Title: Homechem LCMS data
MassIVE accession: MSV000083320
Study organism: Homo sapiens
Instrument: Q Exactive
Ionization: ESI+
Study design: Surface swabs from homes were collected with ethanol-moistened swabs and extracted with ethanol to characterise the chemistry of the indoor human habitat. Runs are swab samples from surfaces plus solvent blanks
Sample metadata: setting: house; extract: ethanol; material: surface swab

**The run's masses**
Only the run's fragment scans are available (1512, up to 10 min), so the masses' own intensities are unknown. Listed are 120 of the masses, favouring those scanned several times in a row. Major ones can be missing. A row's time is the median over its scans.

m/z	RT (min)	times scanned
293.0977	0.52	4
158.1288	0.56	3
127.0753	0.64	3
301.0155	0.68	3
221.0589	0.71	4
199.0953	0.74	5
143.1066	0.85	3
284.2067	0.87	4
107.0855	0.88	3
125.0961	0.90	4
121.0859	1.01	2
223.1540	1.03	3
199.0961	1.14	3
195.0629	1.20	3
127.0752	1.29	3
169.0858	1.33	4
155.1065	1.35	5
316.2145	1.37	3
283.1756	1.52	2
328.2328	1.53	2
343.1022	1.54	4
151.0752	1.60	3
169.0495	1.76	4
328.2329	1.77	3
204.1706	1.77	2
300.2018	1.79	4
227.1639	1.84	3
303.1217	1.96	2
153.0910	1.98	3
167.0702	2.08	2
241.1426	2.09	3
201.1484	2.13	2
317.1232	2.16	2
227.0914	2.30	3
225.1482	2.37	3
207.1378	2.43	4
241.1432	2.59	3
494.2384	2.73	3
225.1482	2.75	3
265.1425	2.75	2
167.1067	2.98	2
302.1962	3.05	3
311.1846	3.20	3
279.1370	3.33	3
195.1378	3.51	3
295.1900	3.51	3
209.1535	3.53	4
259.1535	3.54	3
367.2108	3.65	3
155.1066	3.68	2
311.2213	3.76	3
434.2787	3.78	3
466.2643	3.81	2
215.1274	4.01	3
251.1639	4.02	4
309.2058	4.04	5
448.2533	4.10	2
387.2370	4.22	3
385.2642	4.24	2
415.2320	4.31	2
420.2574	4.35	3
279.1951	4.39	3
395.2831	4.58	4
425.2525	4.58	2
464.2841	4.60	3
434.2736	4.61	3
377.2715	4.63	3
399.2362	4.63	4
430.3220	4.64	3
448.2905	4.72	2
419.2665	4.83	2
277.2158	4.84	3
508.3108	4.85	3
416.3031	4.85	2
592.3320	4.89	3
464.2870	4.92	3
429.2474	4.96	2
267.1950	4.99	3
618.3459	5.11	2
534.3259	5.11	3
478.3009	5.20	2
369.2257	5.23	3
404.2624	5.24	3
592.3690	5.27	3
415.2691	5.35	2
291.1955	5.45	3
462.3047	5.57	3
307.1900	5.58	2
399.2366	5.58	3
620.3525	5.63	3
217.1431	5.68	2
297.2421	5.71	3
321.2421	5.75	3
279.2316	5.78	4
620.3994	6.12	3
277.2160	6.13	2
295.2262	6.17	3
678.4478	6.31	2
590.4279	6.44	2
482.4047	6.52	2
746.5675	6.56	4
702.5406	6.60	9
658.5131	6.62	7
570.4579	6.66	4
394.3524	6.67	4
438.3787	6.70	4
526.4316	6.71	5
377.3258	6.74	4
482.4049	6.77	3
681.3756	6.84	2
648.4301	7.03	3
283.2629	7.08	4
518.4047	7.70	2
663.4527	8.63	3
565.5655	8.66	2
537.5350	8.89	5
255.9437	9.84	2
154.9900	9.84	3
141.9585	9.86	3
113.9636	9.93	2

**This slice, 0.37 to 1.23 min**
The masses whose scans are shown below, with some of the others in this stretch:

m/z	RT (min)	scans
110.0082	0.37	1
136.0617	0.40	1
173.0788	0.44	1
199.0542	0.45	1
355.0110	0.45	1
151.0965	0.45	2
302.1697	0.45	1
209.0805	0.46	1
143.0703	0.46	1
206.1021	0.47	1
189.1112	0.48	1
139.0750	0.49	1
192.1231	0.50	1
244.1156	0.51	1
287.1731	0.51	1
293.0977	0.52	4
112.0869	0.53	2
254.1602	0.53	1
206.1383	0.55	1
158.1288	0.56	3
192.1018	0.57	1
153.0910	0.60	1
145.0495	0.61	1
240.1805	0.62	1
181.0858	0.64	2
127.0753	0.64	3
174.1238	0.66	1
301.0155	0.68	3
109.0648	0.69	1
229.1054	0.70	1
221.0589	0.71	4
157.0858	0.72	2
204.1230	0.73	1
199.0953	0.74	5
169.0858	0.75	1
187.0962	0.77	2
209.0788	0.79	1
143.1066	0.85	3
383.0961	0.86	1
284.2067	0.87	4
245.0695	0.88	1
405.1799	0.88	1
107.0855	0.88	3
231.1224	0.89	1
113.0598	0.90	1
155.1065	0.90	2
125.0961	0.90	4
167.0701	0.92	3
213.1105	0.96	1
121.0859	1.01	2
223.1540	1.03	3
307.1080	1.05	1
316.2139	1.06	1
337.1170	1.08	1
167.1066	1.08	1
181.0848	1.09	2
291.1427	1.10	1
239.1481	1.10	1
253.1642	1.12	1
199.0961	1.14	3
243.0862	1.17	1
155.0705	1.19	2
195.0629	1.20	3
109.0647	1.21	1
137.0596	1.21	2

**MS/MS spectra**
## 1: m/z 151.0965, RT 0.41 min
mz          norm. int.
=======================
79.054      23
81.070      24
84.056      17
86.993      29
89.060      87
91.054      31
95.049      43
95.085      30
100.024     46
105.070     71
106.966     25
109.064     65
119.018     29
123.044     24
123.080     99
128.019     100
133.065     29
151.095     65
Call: Best ion formula, uncertain: C6H15O4+.

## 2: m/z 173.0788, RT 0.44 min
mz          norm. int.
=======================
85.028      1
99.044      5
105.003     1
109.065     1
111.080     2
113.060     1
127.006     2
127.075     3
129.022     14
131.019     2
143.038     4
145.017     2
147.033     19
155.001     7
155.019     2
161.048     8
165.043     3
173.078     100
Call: Best ion formula, uncertain: C6H14NaO4+. This ion alone may not settle the call.

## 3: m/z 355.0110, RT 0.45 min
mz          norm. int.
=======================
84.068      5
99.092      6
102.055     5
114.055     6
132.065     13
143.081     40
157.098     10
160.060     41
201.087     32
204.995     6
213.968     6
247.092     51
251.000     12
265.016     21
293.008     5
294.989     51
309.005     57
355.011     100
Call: Losses from the precursor: CH2O2 to 309.005, C2H4O2 to 294.989. By mass alone: 143.081 C6H11N2O2+, 132.065 C5H10NO3+, 114.055 C5H8NO2+, 102.055 C4H8NO2+, 99.092 C5H11N2+.

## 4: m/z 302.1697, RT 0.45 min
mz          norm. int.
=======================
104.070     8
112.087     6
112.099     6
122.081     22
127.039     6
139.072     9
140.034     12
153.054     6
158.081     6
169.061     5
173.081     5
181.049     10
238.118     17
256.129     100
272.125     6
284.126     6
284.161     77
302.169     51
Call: Losses from the precursor: C2H6O to 256.129. Tentative formulas, best first: C13H24N3O5+, score 0.75. If right, neutral C13H23N3O5, [M+H]+. Assuming C13H24N3O5+: fragments: 284.161 C13H22N3O4+, 256.129 C11H18N3O4+, 238.118 C11H16N3O3+, 173.081 C8H13O4+, 169.061 C7H9N2O3+, 158.081 C7H12NO3+, 153.054 C8H9O3+, 140.034 C6H6NO3+, 127.039 C6H7O3+, 122.081 C4H12NO3+, 112.087 C5H10N3+, 104.070 C4H10NO2+.

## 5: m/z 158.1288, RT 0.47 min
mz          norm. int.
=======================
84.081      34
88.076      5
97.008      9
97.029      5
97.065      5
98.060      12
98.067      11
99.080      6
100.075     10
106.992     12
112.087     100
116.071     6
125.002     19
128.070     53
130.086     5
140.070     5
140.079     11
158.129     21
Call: Best ion formula, uncertain: C7H16N3O+. Estimated probability 0.81.
Peaks: 84.081 = C5H10N+ (loss of C2H6N2O); 88.076 = C4H10NO+ (loss of C3H6N2); 97.065 = C6H9O+ (loss of CH7N3); 98.060 = C5H8NO+ (loss of C2H8N2); 99.080 = C6H11O+ (loss of CH5N3); 100.075 = C5H10NO+ (loss of C2H6N2); 112.087 = C5H10N3+ (loss of C2H6O); 158.129 = precursor

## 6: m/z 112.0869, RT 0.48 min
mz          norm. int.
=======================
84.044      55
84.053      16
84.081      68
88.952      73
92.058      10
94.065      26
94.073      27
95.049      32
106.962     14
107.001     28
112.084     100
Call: Ion C5H10N3+, likely [M+H]+ of C5H9N3; structure open.

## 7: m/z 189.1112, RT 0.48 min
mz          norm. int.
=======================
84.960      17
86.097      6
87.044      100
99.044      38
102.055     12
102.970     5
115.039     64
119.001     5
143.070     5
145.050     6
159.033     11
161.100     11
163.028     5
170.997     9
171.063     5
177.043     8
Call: Ion C9H17O4+, likely [M+H]+ of C9H16O4; structure open. Estimated probability 0.78.
Candidates for C9H16O4 [M+H]+, with the chance of each: Diethyl glutarate, CCOC(=O)CCCC(=O)OCC 0.18; 5-butoxy-5-oxopentanoic acid, CCCCOC(=O)CCCC(=O)O 0.04; other 0.78
Peaks: 87.044 = C4H7O2+; 99.044 = C5H7O2+ (loss of C4H10O2); 115.039 = C5H7O3+ (loss of C4H10O); 143.070 = C7H11O3+ (loss of C2H6O); 145.050 = C6H9O4+ (loss of C3H8)

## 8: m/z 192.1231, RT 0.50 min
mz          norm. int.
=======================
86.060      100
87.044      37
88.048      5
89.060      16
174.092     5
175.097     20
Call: Ion C8H18NO4+, likely [M+H]+ of C8H17NO4; structure open. Estimated probability 0.71.
Candidates for C8H17NO4 [M+H]+, with the chance of each: 2-(2-hydroxyethoxy)ethyl 4-aminobutanoate, NCCCC(=O)OCCOCCO 0.37; other 0.63
Peaks: 86.060 = C4H8NO+; 87.044 = C4H7O2+; 89.060 = C4H9O2+; 175.097 = C8H15O4+ (loss of NH3)

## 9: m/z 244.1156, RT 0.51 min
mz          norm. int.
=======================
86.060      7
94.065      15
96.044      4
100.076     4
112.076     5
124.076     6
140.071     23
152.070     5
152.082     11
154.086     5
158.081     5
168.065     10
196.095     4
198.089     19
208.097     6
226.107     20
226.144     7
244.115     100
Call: Best ion formula, uncertain: C9H19NNaO5+. This ion alone may not settle the call. Estimated probability 0.77.
Peaks: 86.060 = C4H8NO+; 94.065 = C6H8N+; 96.044 = C5H6NO+; 100.076 = C5H10NO+; 112.076 = C6H10NO+; 124.076 = C7H10NO+; 140.071 = C7H10NO2+; 152.070 = C8H10NO2+; 154.086 = C8H12NO2+; 158.081 = C7H12NO3+; 244.115 = precursor

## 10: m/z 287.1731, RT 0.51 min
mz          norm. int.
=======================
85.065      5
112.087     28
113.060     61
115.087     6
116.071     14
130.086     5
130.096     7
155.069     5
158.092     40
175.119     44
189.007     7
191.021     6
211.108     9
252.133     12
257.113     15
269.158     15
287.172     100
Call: By mass alone: 158.092 C6H12N3O2+, 116.071 C5H10NO2+, 115.087 C5H11N2O+, 113.060 C6H9O2+, 112.087 C5H10N3+, 85.065 C5H9O+.

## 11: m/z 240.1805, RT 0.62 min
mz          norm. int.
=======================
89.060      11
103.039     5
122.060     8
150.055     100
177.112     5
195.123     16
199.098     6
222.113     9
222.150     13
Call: The ion is C10H26NO5+. This scan alone may not settle the call.

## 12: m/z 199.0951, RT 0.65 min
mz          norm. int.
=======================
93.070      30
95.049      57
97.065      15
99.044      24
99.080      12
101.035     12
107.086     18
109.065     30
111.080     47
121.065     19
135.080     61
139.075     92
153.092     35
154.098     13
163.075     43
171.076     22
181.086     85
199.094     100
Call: Losses from the precursor: C2H4O2 to 139.075. By mass alone: 171.076 C7H11N2O3+, 121.065 C8H9O+, 111.080 C7H11O+, 109.065 C7H9O+, 107.086 C8H11+, 99.080 C6H11O+, 99.044 C5H7O2+, 97.065 C6H9O+, 95.049 C6H7O+, 93.070 C7H9+.

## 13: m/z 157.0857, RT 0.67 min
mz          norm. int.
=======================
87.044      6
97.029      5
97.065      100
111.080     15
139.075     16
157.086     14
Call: The ion is C8H13O3+. This scan alone may not settle the call. Estimated probability 0.98.
Peaks: 87.044 = C4H7O2+ (loss of C4H6O); 97.029 = C5H5O2+ (loss of C3H8O); 97.065 = C6H9O+ (loss of C2H4O2); 111.080 = C7H11O+ (loss of CH2O2); 139.075 = C8H11O2+ (loss of H2O); 157.086 = precursor

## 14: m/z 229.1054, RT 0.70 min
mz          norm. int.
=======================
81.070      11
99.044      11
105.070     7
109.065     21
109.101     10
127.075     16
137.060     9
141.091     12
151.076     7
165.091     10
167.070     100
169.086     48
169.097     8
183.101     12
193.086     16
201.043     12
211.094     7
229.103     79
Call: Losses from the precursor: CH2O2 to 183.101, C2H4O2 to 169.086. By mass alone: 169.097 C8H13N2O2+, 165.091 C10H13O2+, 151.076 C9H11O2+, 141.091 C8H13O2+, 127.075 C7H11O2+, 109.101 C8H13+, 109.065 C7H9O+, 105.070 C8H9+, 99.044 C5H7O2+, 81.070 C6H9+. Tentative formulas, best first: C9H18NaO5+, score 0.15.

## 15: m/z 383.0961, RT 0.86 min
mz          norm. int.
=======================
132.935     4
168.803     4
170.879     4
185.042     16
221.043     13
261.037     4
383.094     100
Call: The ion is C15H20NaO10+. This scan alone may not settle the call.

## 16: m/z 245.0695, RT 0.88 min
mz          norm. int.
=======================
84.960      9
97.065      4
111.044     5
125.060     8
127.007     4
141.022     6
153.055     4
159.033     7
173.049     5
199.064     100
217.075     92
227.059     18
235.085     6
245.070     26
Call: Likely metal adduct ion. Estimated probability 0.85.

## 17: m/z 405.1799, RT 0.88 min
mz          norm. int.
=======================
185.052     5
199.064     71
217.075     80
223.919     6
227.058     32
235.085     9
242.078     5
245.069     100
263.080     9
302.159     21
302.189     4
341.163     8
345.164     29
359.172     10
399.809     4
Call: Tentative formulas, best first: C16H29N4O6S+, score 0.23.

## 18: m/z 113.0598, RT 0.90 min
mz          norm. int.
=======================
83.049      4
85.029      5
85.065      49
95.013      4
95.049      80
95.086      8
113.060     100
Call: Ion C6H9O2+, likely [M+H]+ of C6H8O2; structure open. Estimated probability 0.92.
Candidates for C6H8O2 [M+H]+, with the chance of each: 3-Methyl-1,2-cyclopentanedione, CC1CCC(=O)C1=O 0.13; 4-methyl-2-oxopent-3-enal, CC(C)=CC(=O)C=O 0.06; 2-methylpent-2-enedial, CC(C=O)=CCC=O 0.03; other 0.78
Peaks: 83.049 = C5H7O+ (loss of CH2O); 85.029 = C4H5O2+ (loss of C2H4); 85.065 = C5H9O+ (loss of CO); 95.049 = C6H7O+ (loss of H2O); 113.060 = precursor

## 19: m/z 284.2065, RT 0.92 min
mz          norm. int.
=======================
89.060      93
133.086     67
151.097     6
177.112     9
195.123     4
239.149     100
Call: [M+NH4]+ of C12H26O6; best candidate, uncertain: 3,6,9,12,15-Pentaoxaheptadecan-1-ol, CCOCCOCCOCCOCCOCCO. Estimated probability 0.55. Likely class: Organooxygen compounds.
Candidates for C12H26O6 [M+NH4]+, with the chance of each: 3,6,9,12,15-Pentaoxaheptadecan-1-ol, CCOCCOCCOCCOCCOCCO 0.55; other 0.45
Peaks: 89.060 = C4H9O2+; 133.086 = C6H13O3+; 151.097 = C6H15O4+; 195.123 = C8H19O5+ (loss of C4H11NO); 239.149 = C10H23O6+ (loss of C2H7N)

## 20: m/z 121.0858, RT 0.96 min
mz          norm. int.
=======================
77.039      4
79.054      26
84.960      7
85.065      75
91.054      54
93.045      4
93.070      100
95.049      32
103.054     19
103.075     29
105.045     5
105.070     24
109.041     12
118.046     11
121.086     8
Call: The ion is C5H13O3+. May be an in-source fragment.

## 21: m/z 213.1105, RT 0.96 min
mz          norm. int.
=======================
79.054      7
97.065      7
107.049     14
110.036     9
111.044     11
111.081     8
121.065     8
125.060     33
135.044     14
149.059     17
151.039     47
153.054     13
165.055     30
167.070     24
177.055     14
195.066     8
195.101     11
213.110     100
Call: By mass alone: 125.060 C7H9O2+, 121.065 C8H9O+, 111.081 C7H11O+, 111.044 C6H7O2+, 107.049 C7H7O+, 97.065 C6H9O+, 79.054 C6H7+.

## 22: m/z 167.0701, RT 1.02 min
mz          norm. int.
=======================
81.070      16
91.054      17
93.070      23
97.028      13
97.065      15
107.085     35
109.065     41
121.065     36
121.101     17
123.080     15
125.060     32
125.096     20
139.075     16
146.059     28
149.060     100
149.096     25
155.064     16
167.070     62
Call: The ion is C9H11O3+. Estimated probability 1.00.
Peaks: 81.070 = C6H9+ (loss of C3H2O3); 91.054 = C7H7+ (loss of C2H4O3); 93.070 = C7H9+ (loss of C2H2O3); 97.028 = C5H5O2+ (loss of C4H6O); 97.065 = C6H9O+ (loss of C3H2O2); 109.065 = C7H9O+ (loss of C2H2O2); 121.065 = C8H9O+ (loss of CH2O2); 123.080 = C8H11O+ (loss of CO2); 125.060 = C7H9O2+ (loss of C2H2O); 139.075 = C8H11O2+ (loss of CO); 149.060 = C9H9O2+ (loss of H2O); 167.070 = precursor

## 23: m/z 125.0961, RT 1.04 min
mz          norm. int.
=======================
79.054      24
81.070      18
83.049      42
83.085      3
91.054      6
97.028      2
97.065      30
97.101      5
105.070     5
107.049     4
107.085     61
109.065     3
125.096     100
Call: The ion is C8H13O+. Estimated probability 1.00. Likely class: Organooxygen compounds.
Peaks: 79.054 = C6H7+ (loss of C2H6O); 81.070 = C6H9+ (loss of C2H4O); 83.049 = C5H7O+ (loss of C3H6); 83.085 = C6H11+ (loss of C2H2O); 91.054 = C7H7+; 97.065 = C6H9O+ (loss of C2H4); 97.101 = C7H13+ (loss of CO); 107.085 = C8H11+ (loss of H2O); 109.065 = C7H9O+ (loss of CH4)

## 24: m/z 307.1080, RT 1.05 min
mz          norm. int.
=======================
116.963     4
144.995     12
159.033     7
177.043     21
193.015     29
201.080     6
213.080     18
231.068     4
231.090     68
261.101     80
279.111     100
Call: Reads as calcium adduct ion (CaC14H21NO4+). Estimated probability 0.72.

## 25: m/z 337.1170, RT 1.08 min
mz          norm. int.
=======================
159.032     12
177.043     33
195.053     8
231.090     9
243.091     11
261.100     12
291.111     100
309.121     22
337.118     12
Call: Likely metal adduct ion. Estimated probability 0.70.

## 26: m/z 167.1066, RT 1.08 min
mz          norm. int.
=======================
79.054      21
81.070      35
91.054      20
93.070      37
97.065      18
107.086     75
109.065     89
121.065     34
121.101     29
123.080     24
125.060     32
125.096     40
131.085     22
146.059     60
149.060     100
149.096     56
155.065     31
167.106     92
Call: Ion C10H15O2+, likely [M+H]+ of C10H14O2; structure open. Estimated probability 0.83.
Peaks: 79.054 = C6H7+ (loss of C4H8O2); 81.070 = C6H9+ (loss of C4H6O2); 91.054 = C7H7+ (loss of C3H8O2); 93.070 = C7H9+ (loss of C3H6O2); 97.065 = C6H9O+ (loss of C4H6O); 107.086 = C8H11+ (loss of C2H4O2); 109.065 = C7H9O+ (loss of C3H6O); 121.065 = C8H9O+ (loss of C2H6O); 121.101 = C9H13+ (loss of CH2O2); 123.080 = C8H11O+ (loss of C2H4O); 125.060 = C7H9O2+ (loss of C3H6); 131.085 = C10H11+ (loss of 2 H2O); 149.096 = C10H13O+ (loss of H2O); 167.106 = precursor

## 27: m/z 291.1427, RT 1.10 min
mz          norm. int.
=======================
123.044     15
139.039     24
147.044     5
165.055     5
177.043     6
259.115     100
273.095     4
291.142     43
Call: By mass alone: 123.044 C7H7O2+.

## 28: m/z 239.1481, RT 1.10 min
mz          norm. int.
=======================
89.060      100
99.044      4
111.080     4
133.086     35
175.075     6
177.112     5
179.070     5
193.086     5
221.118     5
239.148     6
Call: [M+H]+ of C10H22O6, probably pentaethylene glycol, OCCOCCOCCOCCOCCO. Estimated probability 0.86.
Candidates for C10H22O6 [M+H]+, with the chance of each: pentaethylene glycol, OCCOCCOCCOCCOCCO 0.86; other 0.14
Peaks: 89.060 = C4H9O2+ (piece *CCOCCO); 99.044 = C5H7O2+; 111.080 = C7H11O+; 133.086 = C6H13O3+ (piece *CCOCCOCCO); 177.112 = C8H17O4+ (piece *CCOCCOCCOCCO); 239.148 = precursor

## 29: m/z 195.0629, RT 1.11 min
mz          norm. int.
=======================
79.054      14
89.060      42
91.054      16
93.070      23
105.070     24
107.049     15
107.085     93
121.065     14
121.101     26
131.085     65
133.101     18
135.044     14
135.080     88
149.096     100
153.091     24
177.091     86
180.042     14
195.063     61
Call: Best ion formula, uncertain: C8H12NaO4+.

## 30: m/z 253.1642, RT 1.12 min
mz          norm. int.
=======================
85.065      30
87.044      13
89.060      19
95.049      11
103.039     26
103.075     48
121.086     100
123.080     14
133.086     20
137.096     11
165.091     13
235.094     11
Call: Ion C11H25O6+, likely [M+H]+ of C11H24O6; structure open. Estimated probability 0.95.
Peaks: 85.065 = C5H9O+; 87.044 = C4H7O2+; 89.060 = C4H9O2+; 95.049 = C6H7O+; 103.039 = C4H7O3+; 103.075 = C5H11O2+; 121.086 = C5H13O3+; 123.080 = C8H11O+; 133.086 = C6H13O3+; 137.096 = C9H13O+; 165.091 = C10H13O2+

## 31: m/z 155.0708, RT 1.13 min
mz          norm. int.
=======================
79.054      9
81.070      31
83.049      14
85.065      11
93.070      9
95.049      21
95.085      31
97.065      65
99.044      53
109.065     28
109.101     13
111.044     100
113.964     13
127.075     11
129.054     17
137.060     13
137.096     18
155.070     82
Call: The ion is C8H11O3+. Estimated probability 1.00.
Peaks: 79.054 = C6H7+ (loss of C2H4O3); 81.070 = C6H9+ (loss of C2H2O3); 83.049 = C5H7O+ (loss of C3H4O2); 85.065 = C5H9O+ (loss of C3H2O2); 93.070 = C7H9+ (loss of CH2O3); 95.049 = C6H7O+ (loss of C2H4O2); 97.065 = C6H9O+ (loss of C2H2O2); 99.044 = C5H7O2+ (loss of C3H4O); 109.065 = C7H9O+ (loss of CH2O2); 111.044 = C6H7O2+ (loss of C2H4O); 127.075 = C7H11O2+ (loss of CO); 129.054 = C6H9O3+ (loss of C2H2); 137.060 = C8H9O2+ (loss of H2O); 155.070 = precursor

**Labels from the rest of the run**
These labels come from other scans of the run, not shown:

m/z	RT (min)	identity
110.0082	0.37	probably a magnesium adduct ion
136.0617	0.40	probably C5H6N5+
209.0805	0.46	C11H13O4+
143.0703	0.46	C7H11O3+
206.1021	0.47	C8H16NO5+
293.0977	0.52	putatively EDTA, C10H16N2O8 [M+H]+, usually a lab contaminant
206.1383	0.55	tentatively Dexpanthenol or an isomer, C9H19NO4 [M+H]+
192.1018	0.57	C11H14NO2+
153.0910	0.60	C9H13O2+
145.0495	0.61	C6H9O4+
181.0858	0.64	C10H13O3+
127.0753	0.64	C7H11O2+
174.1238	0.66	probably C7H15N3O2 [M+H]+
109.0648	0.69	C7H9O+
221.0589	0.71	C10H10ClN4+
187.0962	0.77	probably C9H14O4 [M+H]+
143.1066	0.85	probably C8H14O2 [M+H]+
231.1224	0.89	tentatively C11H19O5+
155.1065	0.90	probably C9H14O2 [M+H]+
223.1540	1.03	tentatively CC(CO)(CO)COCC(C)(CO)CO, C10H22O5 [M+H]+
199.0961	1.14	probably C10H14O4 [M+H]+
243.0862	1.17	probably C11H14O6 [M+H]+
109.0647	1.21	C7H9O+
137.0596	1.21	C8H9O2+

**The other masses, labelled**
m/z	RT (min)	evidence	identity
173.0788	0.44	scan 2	tentatively C6H14NaO4+
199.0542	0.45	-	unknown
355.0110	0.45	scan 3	unknown
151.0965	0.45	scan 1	tentatively C6H15O4+
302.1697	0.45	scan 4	unknown
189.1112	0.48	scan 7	probably C9H16O4 [M+H]+
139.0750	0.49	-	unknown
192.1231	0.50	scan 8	probably C8H17NO4 [M+H]+
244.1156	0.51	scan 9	tentatively C9H19NNaO5+
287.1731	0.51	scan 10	unknown
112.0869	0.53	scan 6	probably C5H9N3 [M+H]+
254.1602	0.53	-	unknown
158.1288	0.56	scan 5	tentatively C7H16N3O+
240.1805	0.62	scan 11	probably C10H26NO5+
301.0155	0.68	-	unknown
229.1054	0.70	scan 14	unknown
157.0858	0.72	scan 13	probably C8H13O3+
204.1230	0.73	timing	probably [M+NH4]+ of the molecule that gives 187.0962 (C9H14O4)
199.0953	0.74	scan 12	unknown
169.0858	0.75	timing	probably [M+H-H2O]+ of the molecule that gives 187.0962 (C9H14O4)
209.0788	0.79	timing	probably [M+Na]+ of the molecule that gives 187.0962 (C9H14O4)
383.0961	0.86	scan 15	probably C15H20NaO10+
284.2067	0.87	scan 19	tentatively 3,6,9,12,15-Pentaoxaheptadecan-1-ol, C12H26O6 [M+NH4]+, usually a lab contaminant
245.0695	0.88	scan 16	probably a metal adduct ion
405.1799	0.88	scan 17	unknown
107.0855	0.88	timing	probably [M+H-2H2O]+ of the molecule that gives 143.1066 (C8H14O2)
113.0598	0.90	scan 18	probably C6H8O2 [M+H]+
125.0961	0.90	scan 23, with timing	probably [M+H-H2O]+ of the molecule that gives 143.1066 (C8H14O2)
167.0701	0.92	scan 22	C9H11O3+
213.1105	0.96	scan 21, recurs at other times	unknown (perhaps background, or a peak's tail)
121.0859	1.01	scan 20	probably C5H13O3+
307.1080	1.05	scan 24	probably a calcium adduct ion
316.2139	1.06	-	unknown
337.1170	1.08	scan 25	probably a metal adduct ion
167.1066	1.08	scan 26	probably C10H14O2 [M+H]+
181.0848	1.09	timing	probably [M+H-H2O]+ of the molecule that gives 199.0961 (C10H14O4)
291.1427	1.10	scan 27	unknown
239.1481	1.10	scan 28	likely pentaethylene glycol, C10H22O6 [M+H]+, usually a lab contaminant
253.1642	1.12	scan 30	probably C11H24O6 [M+H]+
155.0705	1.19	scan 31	C8H11O3+
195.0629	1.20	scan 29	tentatively C8H12NaO4+

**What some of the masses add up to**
- At 0.77 min, 4 masses probably come from one molecule, C9H14O4: 187.0962 [M+H]+, 209.0788 [M+Na]+, 204.1230 [M+NH4]+ and 169.0858 [M+H-H2O]+.
- At 0.85 min, 3 masses probably come from one molecule, C8H14O2: 143.1066 [M+H]+, 125.0961 [M+H-H2O]+ and 107.0855 [M+H-2H2O]+.
- At 1.14 min, 2 masses probably come from one molecule, C10H14O4: 199.0961 [M+H]+ and 181.0848 [M+H-H2O]+.